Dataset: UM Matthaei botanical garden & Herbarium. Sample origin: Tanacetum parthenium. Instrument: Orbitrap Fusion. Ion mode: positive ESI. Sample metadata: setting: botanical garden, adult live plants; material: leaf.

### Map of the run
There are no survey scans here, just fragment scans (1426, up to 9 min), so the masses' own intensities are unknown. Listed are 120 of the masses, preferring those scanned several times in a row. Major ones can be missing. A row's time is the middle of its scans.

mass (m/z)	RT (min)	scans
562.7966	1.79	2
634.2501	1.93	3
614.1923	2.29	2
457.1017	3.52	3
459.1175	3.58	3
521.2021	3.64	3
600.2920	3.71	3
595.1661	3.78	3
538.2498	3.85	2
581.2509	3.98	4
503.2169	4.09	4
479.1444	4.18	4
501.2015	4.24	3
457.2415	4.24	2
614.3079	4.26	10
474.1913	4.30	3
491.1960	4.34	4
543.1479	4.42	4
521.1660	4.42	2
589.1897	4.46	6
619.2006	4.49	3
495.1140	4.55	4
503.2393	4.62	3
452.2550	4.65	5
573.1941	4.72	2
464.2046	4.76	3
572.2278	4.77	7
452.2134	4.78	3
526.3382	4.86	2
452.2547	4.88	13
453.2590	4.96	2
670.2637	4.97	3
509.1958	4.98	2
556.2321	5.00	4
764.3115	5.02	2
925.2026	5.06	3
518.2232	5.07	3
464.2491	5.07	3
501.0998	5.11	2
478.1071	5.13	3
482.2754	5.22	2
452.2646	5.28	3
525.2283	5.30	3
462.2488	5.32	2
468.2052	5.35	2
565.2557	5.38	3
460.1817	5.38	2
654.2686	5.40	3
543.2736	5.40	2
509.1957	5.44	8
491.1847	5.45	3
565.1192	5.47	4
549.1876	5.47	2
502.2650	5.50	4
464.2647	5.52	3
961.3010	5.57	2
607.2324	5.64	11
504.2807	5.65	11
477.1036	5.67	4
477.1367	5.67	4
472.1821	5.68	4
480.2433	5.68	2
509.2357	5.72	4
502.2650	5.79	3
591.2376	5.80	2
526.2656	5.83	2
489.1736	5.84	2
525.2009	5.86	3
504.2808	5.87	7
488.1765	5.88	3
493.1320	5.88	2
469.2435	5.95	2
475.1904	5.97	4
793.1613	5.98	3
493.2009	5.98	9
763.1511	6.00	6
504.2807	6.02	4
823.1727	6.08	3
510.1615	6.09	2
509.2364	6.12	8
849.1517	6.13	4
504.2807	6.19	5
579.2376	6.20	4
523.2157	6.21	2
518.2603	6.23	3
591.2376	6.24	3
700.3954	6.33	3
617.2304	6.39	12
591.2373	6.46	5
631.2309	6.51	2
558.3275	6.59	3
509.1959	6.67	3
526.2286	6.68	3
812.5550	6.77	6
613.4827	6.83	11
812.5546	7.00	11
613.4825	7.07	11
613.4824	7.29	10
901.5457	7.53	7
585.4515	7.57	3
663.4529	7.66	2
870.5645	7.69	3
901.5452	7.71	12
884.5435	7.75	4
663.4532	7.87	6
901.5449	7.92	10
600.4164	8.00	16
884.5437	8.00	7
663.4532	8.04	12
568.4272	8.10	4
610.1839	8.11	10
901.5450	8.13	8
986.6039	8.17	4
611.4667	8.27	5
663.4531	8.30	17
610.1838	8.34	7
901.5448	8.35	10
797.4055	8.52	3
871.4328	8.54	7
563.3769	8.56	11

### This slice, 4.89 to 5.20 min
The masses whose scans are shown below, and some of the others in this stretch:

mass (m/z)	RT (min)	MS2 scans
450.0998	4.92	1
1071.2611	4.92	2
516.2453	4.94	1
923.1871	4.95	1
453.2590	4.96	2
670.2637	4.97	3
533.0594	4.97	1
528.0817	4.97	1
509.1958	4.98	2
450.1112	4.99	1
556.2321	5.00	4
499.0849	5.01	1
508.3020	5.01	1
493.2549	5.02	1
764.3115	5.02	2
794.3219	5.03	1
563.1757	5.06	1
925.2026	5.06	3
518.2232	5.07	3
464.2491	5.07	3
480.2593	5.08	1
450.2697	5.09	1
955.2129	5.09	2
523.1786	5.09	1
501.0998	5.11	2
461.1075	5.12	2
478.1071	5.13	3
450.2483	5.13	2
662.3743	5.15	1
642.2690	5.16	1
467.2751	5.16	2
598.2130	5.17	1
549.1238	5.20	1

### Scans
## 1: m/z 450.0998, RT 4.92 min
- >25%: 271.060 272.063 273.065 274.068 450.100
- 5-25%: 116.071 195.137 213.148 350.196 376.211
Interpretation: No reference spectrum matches. Candidate ion formulas, none certain: C16H24N3O8S2+ 0.19. Precursor loses C6H8O6 to 274.068. Small ions: 116.071 C5H10NO2+.

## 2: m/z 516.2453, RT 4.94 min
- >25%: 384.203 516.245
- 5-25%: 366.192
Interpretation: Ion formula probably C25H34N5O7+.

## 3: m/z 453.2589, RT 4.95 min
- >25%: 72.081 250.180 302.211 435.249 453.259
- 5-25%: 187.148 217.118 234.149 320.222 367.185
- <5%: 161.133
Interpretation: Likely formula C23H36N2O7 ([M+H]+, ion C23H37N2O7+).
Fragment ions: 72.081 C4H10N+; 161.133 C12H17+; 187.148 C14H19+; 217.118 C9H17N2O4+; 234.149 C14H20NO2+; 250.180 C15H24NO2+; 302.211 C19H28NO2+; 320.222 C19H30NO3+; 367.185 C18H27N2O6+ loss of C5H10O; 435.249 C23H35N2O6+ loss of H2O; 453.259 precursor

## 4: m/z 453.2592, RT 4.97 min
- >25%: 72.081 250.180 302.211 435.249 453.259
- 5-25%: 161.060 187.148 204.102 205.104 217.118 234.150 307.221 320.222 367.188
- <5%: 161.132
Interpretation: Likely formula C23H36N2O7 ([M+H]+, ion C23H37N2O7+).
Fragment ions: 72.081 C4H10N+; 161.060 C10H9O2+; 161.132 C12H17+; 187.148 C14H19+; 204.102 C12H14NO2+; 217.118 C9H17N2O4+; 234.150 C14H20NO2+; 250.180 C15H24NO2+; 302.211 C19H28NO2+; 320.222 C19H30NO3+; 367.188 C18H27N2O6+ loss of C5H10O; 435.249 C23H35N2O6+ loss of H2O; 453.259 precursor

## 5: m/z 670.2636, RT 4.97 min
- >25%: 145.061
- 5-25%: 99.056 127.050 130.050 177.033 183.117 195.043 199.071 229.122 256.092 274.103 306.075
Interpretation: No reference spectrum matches. Candidate ion formulas, none certain: C26H44N3O17+ 0.09. Small ions: 145.061 C5H9N2O3+, 130.050 C5H8NO3+, 127.050 C5H7N2O2+, 99.056 C4H7N2O+.

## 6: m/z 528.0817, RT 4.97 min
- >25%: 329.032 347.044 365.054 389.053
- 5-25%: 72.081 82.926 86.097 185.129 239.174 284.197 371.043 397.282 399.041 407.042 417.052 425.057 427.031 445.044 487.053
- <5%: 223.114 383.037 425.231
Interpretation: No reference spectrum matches. No confident formula. Precursor loses C5H7NO3 to 399.041. Small ions: 86.097 C5H12N+, 72.081 C4H10N+.

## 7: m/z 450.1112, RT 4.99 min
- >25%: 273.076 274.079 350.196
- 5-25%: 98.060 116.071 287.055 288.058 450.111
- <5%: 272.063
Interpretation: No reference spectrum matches. Candidate ion formulas, none certain: C23H20N3O5S+ 0.34. Precursor loses C6H10O5 to 288.058, C6H8O6 to 274.079. Small ions: 116.071 C5H10NO2+, 98.060 C5H8NO+.

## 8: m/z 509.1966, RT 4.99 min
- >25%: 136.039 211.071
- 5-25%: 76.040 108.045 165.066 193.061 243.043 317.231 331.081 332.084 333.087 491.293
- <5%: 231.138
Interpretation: Ion formula probably C24H33N2O8S+.
Fragment ions: 76.040 C2H6NO2+; 108.045 C6H6NO+; 136.039 C7H6NO2+; 165.066 C8H9N2O2+; 193.061 C9H9N2O3+; 211.071 C9H11N2O4+; 231.138 C15H19O2+; 243.043 C9H11N2O4S+; 317.231 C21H33S+; 331.081 C17H15O7+; 333.087 C13H19NO7S+•

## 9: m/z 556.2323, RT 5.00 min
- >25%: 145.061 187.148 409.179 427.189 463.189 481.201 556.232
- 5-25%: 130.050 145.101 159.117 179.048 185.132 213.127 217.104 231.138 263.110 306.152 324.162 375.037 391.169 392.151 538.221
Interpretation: Likely formula C25H37N3O9S ([M+H]+, ion C25H38N3O9S+). Likely class: Carboxylic acids and derivatives.
Fragment ions: 130.050 C5H8NO3+; 145.061 C5H9N2O3+; 145.101 C11H13+; 159.117 C12H15+; 185.132 C14H17+; 187.148 C14H19+; 213.127 C15H17O+; 217.104 C14H17S+; 231.138 C15H19O2+; 263.110 C15H19O2S+; 306.152 C17H24NO2S+; 324.162 C17H26NO3S+; 375.037 C12H13N3O9S+•; 391.169 C20H27N2O4S+; 409.179 C20H29N2O5S+; 427.189 C20H31N2O6S+; 463.189 C23H31N2O6S+ loss of C2H7NO3; 481.201 C23H33N2O7S+ loss of C2H5NO2; 538.221 C25H36N3O8S+ loss of H2O; 556.232 precursor

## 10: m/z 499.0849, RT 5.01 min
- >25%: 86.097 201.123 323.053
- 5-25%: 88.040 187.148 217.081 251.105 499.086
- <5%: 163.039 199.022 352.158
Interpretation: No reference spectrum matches. No confident formula. Precursor loses C6H8O6 to 323.053. Small ions: 88.040 C3H6NO2+, 86.097 C5H12N+.

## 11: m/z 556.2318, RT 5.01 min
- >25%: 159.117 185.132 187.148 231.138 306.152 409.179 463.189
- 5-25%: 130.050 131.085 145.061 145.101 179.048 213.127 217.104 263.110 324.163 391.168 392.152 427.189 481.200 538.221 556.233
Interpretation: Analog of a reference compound (C=C1CCC2C(CSCC(NC(=O)CCC(N)C(=O)O)C(=O)NCC(=O)O)C(=O)OC2C2C(=C)CCC12); mass difference +18.0106, +H2O. Ion formula C25H38N3O9S+. Likely change: water added: a hydrated form, or a less dehydrated ion of the same compound. Treat the relationship as a lead only.
Fragment ions: 130.050 C5H8NO3+; 131.085 C10H11+; 145.061 C5H9N2O3+; 145.101 C11H13+; 159.117 C12H15+; 185.132 C14H17+; 187.148 C14H19+; 213.127 C15H17O+; 217.104 C14H17S+; 231.138 C15H19O2+; 263.110 C15H19O2S+; 306.152 C17H24NO2S+; 324.163 C17H26NO3S+; 391.168 C20H27N2O4S+; 392.152 C20H26NO5S+; 409.179 C20H29N2O5S+; 427.189 C20H31N2O6S+; 463.189 C23H31N2O6S+ loss of C2H7NO3; 481.200 C23H33N2O7S+ loss of C2H5NO2; 538.221 C25H36N3O8S+ loss of H2O; 556.233 precursor

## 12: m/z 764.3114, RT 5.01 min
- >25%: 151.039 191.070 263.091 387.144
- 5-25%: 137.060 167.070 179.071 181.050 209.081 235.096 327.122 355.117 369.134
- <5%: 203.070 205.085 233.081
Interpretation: [M+NH4]+ of C37H46O16; a weak lead is COc1cc(C2OC(c3cc(OC)c(OC(CO)C(O)c4ccc(OC5OC(CO)C(O)C(O)C5O)c(OC)c4)c(OC)c3)C3COCC23)ccc1O or something close to it. Likely class: Lignan glycosides.
Fragment ions: 137.060 C8H9O2+; 151.039 C8H7O3+; 167.070 C9H11O3+; 179.071 C10H11O3+; 181.050 C9H9O4+; 191.070 C11H11O3+; 203.070 C12H11O3+; 205.085 C12H13O3+; 209.081 C11H13O4+; 233.081 C13H13O4+; 235.096 C13H15O4+; 263.091 C14H15O5+; 327.122 C19H19O5+; 355.117 C20H19O6+; 369.134 C21H21O6+; 387.144 C21H23O7+

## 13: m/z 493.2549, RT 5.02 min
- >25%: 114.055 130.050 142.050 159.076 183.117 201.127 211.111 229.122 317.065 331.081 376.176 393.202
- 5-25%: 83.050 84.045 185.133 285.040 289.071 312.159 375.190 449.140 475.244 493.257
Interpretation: Ion formula probably C25H37N2O8+.
Fragment ions: 83.050 C5H7O+; 84.045 C4H6NO+; 114.055 C5H8NO2+; 130.050 C5H8NO3+; 142.050 C6H8NO3+; 159.076 C6H11N2O3+; 183.117 C14H15+; 185.133 C14H17+; 201.127 C14H17O+; 211.111 C15H15O+; 229.122 C15H17O2+; 289.071 C15H13O6+; 312.159 C19H22NO3+; 376.176 C20H26NO6+; 393.202 C20H29N2O6+; 475.244 C25H35N2O7+ loss of H2O; 493.257 precursor

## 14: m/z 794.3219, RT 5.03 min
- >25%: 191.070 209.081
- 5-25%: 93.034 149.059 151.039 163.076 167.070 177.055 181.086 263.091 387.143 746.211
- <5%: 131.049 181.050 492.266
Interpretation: [M+NH4]+ of C38H48O17; a weak lead is COc1cc(C(O)C(CO)Oc2c(OC)cc(C3OC(c4cc(OC)c(O)c(OC)c4)C4COCC34)cc2OC)ccc1OC1OC(CO)C(O)C(O)C1O or something close to it. Likely class: Lignan glycosides.
Fragment ions: 93.034 C6H5O+; 131.049 C9H7O+; 149.059 C9H9O2+; 151.039 C8H7O3+; 163.076 C10H11O2+; 167.070 C9H11O3+; 177.055 C10H9O3+; 181.050 C9H9O4+; 181.086 C10H13O3+; 191.070 C11H11O3+; 209.081 C11H13O4+; 263.091 C14H15O5+; 387.143 C21H23O7+; 492.266 C19H42NO13+

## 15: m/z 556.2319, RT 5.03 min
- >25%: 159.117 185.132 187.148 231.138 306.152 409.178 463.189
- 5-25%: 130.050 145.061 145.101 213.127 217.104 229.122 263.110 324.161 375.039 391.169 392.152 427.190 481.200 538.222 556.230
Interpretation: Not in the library, but it fragments like a known compound (C=C1CCC2C(CSCC(NC(=O)CCC(N)C(=O)O)C(=O)NCC(=O)O)C(=O)OC2C2C(=C)CCC12) offset by +18.0106 = +H2O. Ion formula C25H38N3O9S+. The link is tentative.
Fragment ions: 130.050 C5H8NO3+; 145.061 C5H9N2O3+; 145.101 C11H13+; 159.117 C12H15+; 185.132 C14H17+; 187.148 C14H19+; 213.127 C15H17O+; 217.104 C14H17S+; 229.122 C15H17O2+; 231.138 C15H19O2+; 263.110 C15H19O2S+; 306.152 C17H24NO2S+; 324.161 C20H22NO3+; 391.169 C20H27N2O4S+; 392.152 C20H26NO5S+; 409.178 C20H29N2O5S+; 427.190 C20H31N2O6S+; 463.189 C23H31N2O6S+ loss of C2H7NO3; 481.200 C23H33N2O7S+ loss of C2H5NO2; 538.222 C25H36N3O8S+ loss of H2O; 556.230 precursor

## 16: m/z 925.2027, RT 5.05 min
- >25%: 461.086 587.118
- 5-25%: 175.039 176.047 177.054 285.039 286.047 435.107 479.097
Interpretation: Ion formula probably C43H41O23+.
Fragment ions: 175.039 C10H7O3+; 176.047 C10H8O3+•; 177.054 C10H9O3+; 285.039 C15H9O6+; 286.047 C15H10O6+•; 435.107 C24H19O8+; 461.086 C25H17O9+; 479.097 C25H19O10+; 587.118 C31H23O12+

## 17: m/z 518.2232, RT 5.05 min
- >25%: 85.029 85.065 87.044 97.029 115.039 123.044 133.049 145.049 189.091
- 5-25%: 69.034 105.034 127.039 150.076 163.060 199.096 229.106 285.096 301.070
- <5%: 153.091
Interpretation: Likely formula C23H32O12 ([M+NH4]+, ion C23H36NO12+).
Fragment ions: 69.034 C4H5O+; 85.029 C4H5O2+; 85.065 C5H9O+; 87.044 C4H7O2+; 97.029 C5H5O2+; 105.034 C7H5O+; 115.039 C5H7O3+; 123.044 C7H7O2+; 127.039 C6H7O3+; 133.049 C5H9O4+; 145.049 C6H9O4+; 150.076 C5H12NO4+; 153.091 C9H13O2+; 163.060 C6H11O5+; 189.091 C12H13O2+; 199.096 C10H15O4+; 229.106 C11H17O5+; 285.096 C13H17O7+

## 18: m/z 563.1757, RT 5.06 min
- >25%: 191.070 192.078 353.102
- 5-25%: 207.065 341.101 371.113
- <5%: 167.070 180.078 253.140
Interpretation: Likely formula C27H30O13 ([M+H]+, ion C27H31O13+).
Fragment ions: 167.070 C9H11O3+; 191.070 C11H11O3+; 192.078 C11H12O3+•; 207.065 C11H11O4+; 341.101 C19H17O6+; 353.102 C20H17O6+; 371.113 C20H19O7+

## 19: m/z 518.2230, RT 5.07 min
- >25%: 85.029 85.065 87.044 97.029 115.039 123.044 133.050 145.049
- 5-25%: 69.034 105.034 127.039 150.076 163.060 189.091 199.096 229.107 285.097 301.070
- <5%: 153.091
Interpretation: Likely formula C23H32O12 ([M+NH4]+, ion C23H36NO12+).
Fragment ions: 69.034 C4H5O+; 85.029 C4H5O2+; 85.065 C5H9O+; 87.044 C4H7O2+; 97.029 C5H5O2+; 105.034 C7H5O+; 115.039 C5H7O3+; 123.044 C7H7O2+; 127.039 C6H7O3+; 133.050 C5H9O4+; 145.049 C6H9O4+; 150.076 C5H12NO4+; 153.091 C9H13O2+; 163.060 C6H11O5+; 189.091 C12H13O2+; 199.096 C10H15O4+; 229.107 C11H17O5+; 285.097 C13H17O7+

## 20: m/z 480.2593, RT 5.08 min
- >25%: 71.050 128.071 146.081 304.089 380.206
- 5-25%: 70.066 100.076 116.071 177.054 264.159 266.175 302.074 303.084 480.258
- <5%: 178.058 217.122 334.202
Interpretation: Ion formula probably C25H38NO8+.
Fragment ions: 70.066 C4H8N+; 71.050 C4H7O+; 100.076 C5H10NO+; 116.071 C5H10NO2+; 128.071 C6H10NO2+; 146.081 C6H12NO3+; 177.054 C10H9O3+; 217.122 C14H17O2+; 264.159 C15H22NO3+; 266.175 C15H24NO3+; 334.202 C19H28NO4+; 380.206 C20H30NO6+; 480.258 precursor

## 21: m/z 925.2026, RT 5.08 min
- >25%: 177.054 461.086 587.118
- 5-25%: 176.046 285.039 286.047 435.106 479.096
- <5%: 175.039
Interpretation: Ion formula probably C43H41O23+.
Fragment ions: 175.039 C10H7O3+; 177.054 C10H9O3+; 285.039 C15H9O6+; 286.047 C15H10O6+•; 435.106 C24H19O8+; 461.086 C25H17O9+; 479.096 C25H19O10+; 587.118 C31H23O12+

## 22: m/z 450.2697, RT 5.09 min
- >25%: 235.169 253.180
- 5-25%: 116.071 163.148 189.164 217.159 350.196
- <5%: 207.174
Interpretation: Likely formula C21H36O9 ([M+NH4]+, ion C21H40NO9+).
Fragment ions: 163.148 C12H19+; 189.164 C14H21+; 207.174 C14H23O+; 217.159 C15H21O+; 235.169 C15H23O2+; 253.180 C15H25O3+; 350.196 C19H28NO5+

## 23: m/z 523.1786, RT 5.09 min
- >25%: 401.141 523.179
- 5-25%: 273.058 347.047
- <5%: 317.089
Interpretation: Comes out with scan 17, and the two masses fit one molecule, C23H32O12, as [M+NH4]+ there and [M+Na]+ here. That would make the ion C23H32NaO12+.
Fragment ions: 273.058 C9H14NaO8+; 401.141 C16H26NaO10+; 523.179 precursor

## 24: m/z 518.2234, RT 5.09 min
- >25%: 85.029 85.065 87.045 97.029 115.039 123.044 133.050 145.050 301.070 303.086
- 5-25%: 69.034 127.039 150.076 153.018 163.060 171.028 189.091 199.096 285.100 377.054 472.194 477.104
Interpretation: Likely formula C23H32O12 ([M+NH4]+, ion C23H36NO12+).
Fragment ions: 69.034 C4H5O+; 85.029 C4H5O2+; 85.065 C5H9O+; 87.045 C4H7O2+; 97.029 C5H5O2+; 115.039 C5H7O3+; 123.044 C7H7O2+; 127.039 C6H7O3+; 133.050 C5H9O4+; 145.050 C6H9O4+; 150.076 C5H12NO4+; 153.018 C7H5O4+; 163.060 C6H11O5+; 171.028 C7H7O5+; 189.091 C12H13O2+; 199.096 C10H15O4+

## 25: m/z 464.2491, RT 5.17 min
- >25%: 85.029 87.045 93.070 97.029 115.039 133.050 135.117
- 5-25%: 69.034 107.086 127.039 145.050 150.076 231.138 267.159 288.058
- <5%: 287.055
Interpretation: Likely formula C21H34O10 ([M+NH4]+, ion C21H38NO10+).
Fragment ions: 69.034 C4H5O+; 85.029 C4H5O2+; 87.045 C4H7O2+; 93.070 C7H9+; 97.029 C5H5O2+; 107.086 C8H11+; 115.039 C5H7O3+; 127.039 C6H7O3+; 133.050 C5H9O4+; 135.117 C10H15+; 145.050 C6H9O4+; 150.076 C5H12NO4+; 231.138 C15H19O2+; 267.159 C15H23O4+
Structure candidates for C21H34O10 [M+NH4]+, most likely first: CC1(C)C2CC=C(COC3OC(COC4OCC(O)(CO)C4O)C(O)C(O)C3O)C1C2 (0.07); CC1(C)C2CC=C(COC3OC(COC4OC(CO)C(O)C4O)C(O)C(O)C3O)C1C2 (0.06); CC1(C)C2C=C(COC3OC(COC4OCC(O)(CO)C4O)C(O)C(O)C3O)CC1C2 (0.06); CC1(C)C2CC=C(COC3OC(COC4OCC(O)C(O)C4O)C(O)C(O)C3O)C1C2 (0.05); not listed (0.76)

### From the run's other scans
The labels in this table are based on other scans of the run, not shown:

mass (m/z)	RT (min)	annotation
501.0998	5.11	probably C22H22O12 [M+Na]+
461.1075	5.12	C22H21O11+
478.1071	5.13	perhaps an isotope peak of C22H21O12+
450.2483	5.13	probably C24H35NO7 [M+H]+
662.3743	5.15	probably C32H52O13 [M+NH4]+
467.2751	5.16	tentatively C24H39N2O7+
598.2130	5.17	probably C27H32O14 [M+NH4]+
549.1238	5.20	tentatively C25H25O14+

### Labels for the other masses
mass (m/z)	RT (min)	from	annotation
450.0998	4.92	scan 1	unlabelled
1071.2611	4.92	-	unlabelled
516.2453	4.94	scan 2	tentatively C25H34N5O7+
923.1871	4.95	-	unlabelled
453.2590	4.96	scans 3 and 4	probably C23H36N2O7 [M+H]+
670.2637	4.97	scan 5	unlabelled
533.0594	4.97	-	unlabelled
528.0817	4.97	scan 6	unlabelled
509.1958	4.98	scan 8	tentatively C24H33N2O8S+
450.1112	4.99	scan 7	unlabelled
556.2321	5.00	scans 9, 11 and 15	probably C25H37N3O9S [M+H]+
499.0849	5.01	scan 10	unlabelled
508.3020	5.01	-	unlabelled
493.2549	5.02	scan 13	tentatively C25H37N2O8+
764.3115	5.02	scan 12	tentatively COc1cc(C2OC(c3cc(OC)c(OC(CO)C(O)c4ccc(OC5OC(CO)C(O)C(O)C5O)c(OC)c4)c(OC)c3)C3COCC23)ccc1O or an isomer, C37H46O16 [M+NH4]+
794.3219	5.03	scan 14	tentatively COc1cc(C(O)C(CO)Oc2c(OC)cc(C3OC(c4cc(OC)c(O)c(OC)c4)C4COCC34)cc2OC)ccc1OC1OC(CO)C(O)C(O)C1O or an isomer, C38H48O17 [M+NH4]+
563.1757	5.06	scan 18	probably C27H30O13 [M+H]+
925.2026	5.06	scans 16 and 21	tentatively C43H41O23+
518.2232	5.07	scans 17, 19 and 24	probably C23H32O12 [M+NH4]+
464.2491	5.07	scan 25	probably C21H34O10 [M+NH4]+
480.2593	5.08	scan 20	tentatively C25H38NO8+
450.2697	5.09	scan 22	probably C21H36O9 [M+NH4]+
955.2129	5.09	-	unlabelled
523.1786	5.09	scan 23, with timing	probably [M+Na]+ of the molecule that gives 518.2232 (C23H32O12)
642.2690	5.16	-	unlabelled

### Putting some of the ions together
- At 5.07 min, 2 masses probably come from one molecule, C23H32O12: 518.2232 [M+NH4]+ and 523.1786 [M+Na]+.